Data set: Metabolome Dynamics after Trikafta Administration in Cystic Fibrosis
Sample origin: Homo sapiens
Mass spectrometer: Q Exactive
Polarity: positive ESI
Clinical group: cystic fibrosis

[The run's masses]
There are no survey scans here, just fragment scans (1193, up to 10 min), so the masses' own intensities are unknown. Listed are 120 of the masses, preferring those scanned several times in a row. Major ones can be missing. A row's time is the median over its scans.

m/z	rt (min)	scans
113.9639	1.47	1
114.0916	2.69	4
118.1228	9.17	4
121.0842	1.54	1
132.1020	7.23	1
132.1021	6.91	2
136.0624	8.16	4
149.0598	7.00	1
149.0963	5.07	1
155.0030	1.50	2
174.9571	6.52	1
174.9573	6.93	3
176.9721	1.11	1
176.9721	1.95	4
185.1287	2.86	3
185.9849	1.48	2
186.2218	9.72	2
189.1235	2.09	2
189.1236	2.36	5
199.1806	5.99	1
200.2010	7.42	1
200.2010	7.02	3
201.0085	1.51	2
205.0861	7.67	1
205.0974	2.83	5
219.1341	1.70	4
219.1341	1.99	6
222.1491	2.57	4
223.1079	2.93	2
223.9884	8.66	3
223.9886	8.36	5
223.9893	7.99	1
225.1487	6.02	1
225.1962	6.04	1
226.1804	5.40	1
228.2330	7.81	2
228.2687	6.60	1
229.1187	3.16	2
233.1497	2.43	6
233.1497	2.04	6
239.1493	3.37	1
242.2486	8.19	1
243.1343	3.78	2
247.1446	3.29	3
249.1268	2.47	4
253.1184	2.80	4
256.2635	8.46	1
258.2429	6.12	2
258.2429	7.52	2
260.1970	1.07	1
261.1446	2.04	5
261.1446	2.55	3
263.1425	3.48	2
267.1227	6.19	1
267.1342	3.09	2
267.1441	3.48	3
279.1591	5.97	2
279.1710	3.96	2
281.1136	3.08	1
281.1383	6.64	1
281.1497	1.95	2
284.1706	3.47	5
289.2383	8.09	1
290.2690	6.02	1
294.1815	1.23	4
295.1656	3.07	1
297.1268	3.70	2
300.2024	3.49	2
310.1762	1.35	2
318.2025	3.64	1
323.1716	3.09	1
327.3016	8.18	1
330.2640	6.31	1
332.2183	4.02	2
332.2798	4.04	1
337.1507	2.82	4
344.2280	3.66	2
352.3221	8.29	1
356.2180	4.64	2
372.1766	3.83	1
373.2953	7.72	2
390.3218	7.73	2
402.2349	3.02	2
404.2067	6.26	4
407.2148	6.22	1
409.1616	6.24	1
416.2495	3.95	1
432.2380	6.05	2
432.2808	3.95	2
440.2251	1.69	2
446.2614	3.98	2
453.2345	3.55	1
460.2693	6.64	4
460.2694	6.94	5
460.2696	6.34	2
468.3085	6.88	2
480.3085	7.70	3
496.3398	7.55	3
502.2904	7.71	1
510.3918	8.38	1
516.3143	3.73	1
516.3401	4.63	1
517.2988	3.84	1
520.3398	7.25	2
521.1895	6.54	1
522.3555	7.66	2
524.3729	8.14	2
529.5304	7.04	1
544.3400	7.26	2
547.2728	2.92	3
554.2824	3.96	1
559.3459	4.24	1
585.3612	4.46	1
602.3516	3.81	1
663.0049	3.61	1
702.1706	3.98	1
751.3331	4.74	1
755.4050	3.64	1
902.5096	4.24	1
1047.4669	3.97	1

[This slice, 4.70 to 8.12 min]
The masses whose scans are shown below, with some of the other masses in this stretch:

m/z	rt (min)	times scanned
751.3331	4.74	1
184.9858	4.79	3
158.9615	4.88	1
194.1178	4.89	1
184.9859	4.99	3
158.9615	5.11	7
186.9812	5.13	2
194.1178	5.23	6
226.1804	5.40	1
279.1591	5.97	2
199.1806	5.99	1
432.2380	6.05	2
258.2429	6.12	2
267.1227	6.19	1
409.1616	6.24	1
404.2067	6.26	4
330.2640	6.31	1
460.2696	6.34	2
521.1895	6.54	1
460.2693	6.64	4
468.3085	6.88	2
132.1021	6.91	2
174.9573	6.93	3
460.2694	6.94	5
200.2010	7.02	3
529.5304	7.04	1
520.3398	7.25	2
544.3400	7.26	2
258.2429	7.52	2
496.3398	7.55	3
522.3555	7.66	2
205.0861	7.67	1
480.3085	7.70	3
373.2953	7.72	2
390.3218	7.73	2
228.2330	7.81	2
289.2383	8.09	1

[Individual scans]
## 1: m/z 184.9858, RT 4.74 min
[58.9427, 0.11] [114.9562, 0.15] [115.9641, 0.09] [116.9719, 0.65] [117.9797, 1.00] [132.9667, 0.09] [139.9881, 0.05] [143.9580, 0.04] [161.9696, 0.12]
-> Reads as inorganic or metal-containing ion. Estimated probability 0.80.

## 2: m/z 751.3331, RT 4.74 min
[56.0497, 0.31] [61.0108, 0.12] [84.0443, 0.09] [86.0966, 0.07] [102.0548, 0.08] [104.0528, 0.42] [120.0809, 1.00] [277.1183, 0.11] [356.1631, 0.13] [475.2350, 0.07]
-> Tentative composition C34H51N6O11S+. Estimated probability 0.88.
Assigned peaks: 56.0497 = C3H6N+ | 61.0108 = C2H5S+ | 84.0443 = C4H6NO+ | 86.0966 = C5H12N+ | 102.0548 = C4H8NO2+ | 104.0528 = C4H10NS+ | 120.0809 = C8H10N+ | 277.1183 = C14H17N2O4+

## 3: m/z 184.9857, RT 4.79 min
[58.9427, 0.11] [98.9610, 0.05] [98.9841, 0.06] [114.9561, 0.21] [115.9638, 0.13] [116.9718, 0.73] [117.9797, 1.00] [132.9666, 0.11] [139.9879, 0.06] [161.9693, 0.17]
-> Reads as inorganic or metal-containing ion. Estimated probability 0.80.

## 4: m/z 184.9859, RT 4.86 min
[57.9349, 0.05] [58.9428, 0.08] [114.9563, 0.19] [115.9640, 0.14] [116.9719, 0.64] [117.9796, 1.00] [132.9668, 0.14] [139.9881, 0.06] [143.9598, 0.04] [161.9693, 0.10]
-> Reads as inorganic or metal-containing ion. Estimated probability 0.80.

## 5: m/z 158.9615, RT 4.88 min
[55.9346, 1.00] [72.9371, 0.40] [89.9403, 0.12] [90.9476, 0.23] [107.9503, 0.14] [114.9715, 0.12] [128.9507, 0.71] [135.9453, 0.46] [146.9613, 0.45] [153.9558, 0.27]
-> Reads as salt cluster ion. Estimated probability 0.80.

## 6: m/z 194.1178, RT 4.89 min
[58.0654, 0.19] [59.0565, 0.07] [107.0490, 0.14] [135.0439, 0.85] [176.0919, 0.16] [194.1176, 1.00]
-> Tentatively (4-carboxyphenyl)methyl-trimethylazanium, C[N+](C)(C)Cc1ccc(C(=O)O)cc1 (C11H16NO2, [M]+). Estimated probability 0.57.
Possible structures for C11H16NO2 [M]+ (probability): 0.57 (4-carboxyphenyl)methyl-trimethylazanium, C[N+](C)(C)Cc1ccc(C(=O)O)cc1 | 0.06 (3-carboxyphenyl)methyl-trimethylazanium, C[N+](C)(C)Cc1cccc(C(=O)O)c1 | 0.37 none of these
Assigned peaks: 58.0654 = C3H8N+ | 107.0490 = C7H7O+ loss of C4H9NO | 135.0439 = C8H7O2+ loss of C3H9N | 194.1176 = C11H16NO2+ precursor

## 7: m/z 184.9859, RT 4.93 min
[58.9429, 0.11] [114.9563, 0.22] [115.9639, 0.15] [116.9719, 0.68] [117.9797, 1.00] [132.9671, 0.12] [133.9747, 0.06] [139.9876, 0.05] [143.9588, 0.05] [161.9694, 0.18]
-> Reads as inorganic or metal-containing ion. Estimated probability 0.80.

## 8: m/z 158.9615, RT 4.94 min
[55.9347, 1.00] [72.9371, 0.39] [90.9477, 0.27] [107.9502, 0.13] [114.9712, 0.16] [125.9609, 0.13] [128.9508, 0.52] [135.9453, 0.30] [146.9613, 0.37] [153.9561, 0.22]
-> Reads as salt cluster ion. Estimated probability 0.80.

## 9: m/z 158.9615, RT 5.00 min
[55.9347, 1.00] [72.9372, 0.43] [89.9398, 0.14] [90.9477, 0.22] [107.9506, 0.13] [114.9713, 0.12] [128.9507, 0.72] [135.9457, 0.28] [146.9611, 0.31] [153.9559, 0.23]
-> Reads as salt cluster ion. Estimated probability 0.80.

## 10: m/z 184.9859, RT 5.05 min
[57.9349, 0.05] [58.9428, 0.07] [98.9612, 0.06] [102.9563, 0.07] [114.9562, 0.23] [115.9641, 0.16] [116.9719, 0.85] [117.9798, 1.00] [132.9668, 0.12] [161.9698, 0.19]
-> Reads as inorganic or metal-containing ion. Estimated probability 0.80.

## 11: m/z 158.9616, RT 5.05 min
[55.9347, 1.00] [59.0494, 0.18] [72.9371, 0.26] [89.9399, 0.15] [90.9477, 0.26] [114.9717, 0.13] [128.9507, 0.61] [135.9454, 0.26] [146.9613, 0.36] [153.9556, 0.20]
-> Reads as salt cluster ion. Estimated probability 0.80.

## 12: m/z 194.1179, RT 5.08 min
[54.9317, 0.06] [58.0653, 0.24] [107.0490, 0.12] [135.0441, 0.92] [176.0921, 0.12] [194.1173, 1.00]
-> Tentatively (4-carboxyphenyl)methyl-trimethylazanium, C[N+](C)(C)Cc1ccc(C(=O)O)cc1 (C11H16NO2, [M]+). Estimated probability 0.57.
Possible structures for C11H16NO2 [M]+ (probability): 0.57 (4-carboxyphenyl)methyl-trimethylazanium, C[N+](C)(C)Cc1ccc(C(=O)O)cc1 | 0.06 (3-carboxyphenyl)methyl-trimethylazanium, C[N+](C)(C)Cc1cccc(C(=O)O)c1 | 0.37 none of these
Assigned peaks: 58.0653 = C3H8N+ | 107.0490 = C7H7O+ loss of C4H9NO | 135.0441 = C8H7O2+ loss of C3H9N | 194.1173 = C11H16NO2+ precursor

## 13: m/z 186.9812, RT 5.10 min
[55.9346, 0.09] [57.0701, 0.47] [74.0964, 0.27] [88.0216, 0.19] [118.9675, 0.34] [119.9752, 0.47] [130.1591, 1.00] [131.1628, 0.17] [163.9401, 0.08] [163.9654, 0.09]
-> Reads as inorganic or metal-containing ion. A better scan would help confirm this. Estimated probability 0.78.

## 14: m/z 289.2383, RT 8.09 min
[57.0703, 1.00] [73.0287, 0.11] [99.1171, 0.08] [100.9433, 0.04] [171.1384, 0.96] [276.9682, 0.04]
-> Tentatively 2-(2-butoxyethoxy)ethyl 2-ethylhexanoate, CCCCOCCOCCOC(=O)C(CC)CCCC (C16H32O4, [M+H]+). Estimated probability 0.52. Likely class: Fatty Acyls.
Possible structures for C16H32O4 [M+H]+ (probability): 0.52 2-(2-butoxyethoxy)ethyl 2-ethylhexanoate, CCCCOCCOCCOC(=O)C(CC)CCCC | 0.48 none of these
Assigned peaks: 57.0703 = C4H9+ | 73.0287 = C3H5O2+ | 99.1171 = C7H15+ | 171.1384 = C10H19O2+

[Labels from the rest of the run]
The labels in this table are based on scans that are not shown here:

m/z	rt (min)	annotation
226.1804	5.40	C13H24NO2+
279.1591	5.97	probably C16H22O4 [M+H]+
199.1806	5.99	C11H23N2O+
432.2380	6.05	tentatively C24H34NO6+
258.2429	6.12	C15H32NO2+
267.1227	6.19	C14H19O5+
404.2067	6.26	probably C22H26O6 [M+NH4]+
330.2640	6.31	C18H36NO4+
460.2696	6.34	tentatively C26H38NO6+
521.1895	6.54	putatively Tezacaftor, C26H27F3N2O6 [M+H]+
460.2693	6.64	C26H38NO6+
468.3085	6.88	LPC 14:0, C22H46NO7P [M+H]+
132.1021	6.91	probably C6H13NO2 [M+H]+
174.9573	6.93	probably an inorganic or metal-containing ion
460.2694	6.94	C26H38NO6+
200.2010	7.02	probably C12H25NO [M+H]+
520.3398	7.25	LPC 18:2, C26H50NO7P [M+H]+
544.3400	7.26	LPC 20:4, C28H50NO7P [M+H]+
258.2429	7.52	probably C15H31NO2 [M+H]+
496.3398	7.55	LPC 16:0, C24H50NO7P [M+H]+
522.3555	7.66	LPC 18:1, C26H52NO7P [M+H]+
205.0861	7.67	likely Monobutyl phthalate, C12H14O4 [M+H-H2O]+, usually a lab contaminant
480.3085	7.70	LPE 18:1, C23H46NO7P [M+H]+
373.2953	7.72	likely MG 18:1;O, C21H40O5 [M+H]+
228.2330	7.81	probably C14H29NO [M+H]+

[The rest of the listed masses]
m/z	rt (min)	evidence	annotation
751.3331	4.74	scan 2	tentatively C34H51N6O11S+
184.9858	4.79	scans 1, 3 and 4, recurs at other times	probably an inorganic or metal-containing ion (perhaps background, or a peak's tail)
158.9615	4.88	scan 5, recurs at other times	probably a salt cluster ion (perhaps background, or a peak's tail)
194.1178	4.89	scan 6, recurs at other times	tentatively (4-carboxyphenyl)methyl-trimethylazanium, C11H16NO2 [M]+, usually a lab contaminant (perhaps background, or a peak's tail)
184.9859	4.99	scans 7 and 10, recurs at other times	probably an inorganic or metal-containing ion (perhaps background, or a peak's tail)
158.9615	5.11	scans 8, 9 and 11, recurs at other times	probably a salt cluster ion (perhaps background, or a peak's tail)
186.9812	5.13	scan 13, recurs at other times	probably an inorganic or metal-containing ion (perhaps background, or a peak's tail)
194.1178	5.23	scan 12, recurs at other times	tentatively (4-carboxyphenyl)methyl-trimethylazanium, C11H16NO2 [M]+, usually a lab contaminant (perhaps background, or a peak's tail)
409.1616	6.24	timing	probably [M+Na]+ of the molecule that gives 404.2067 (C22H26O6)
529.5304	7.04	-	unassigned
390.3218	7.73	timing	probably [M+NH4]+ of the molecule that gives 373.2953 (likely MG 18:1;O)
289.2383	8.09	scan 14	tentatively 2-(2-butoxyethoxy)ethyl 2-ethylhexanoate, C16H32O4 [M+H]+, usually a lab contaminant

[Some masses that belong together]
- At 6.26 min, 2 masses probably come from one molecule, C22H26O6: 404.2067 [M+NH4]+ and 409.1616 [M+Na]+.
- At 7.72 min, 2 masses probably come from one molecule, likely MG 18:1;O (C21H40O5): 373.2953 [M+H]+ and 390.3218 [M+NH4]+.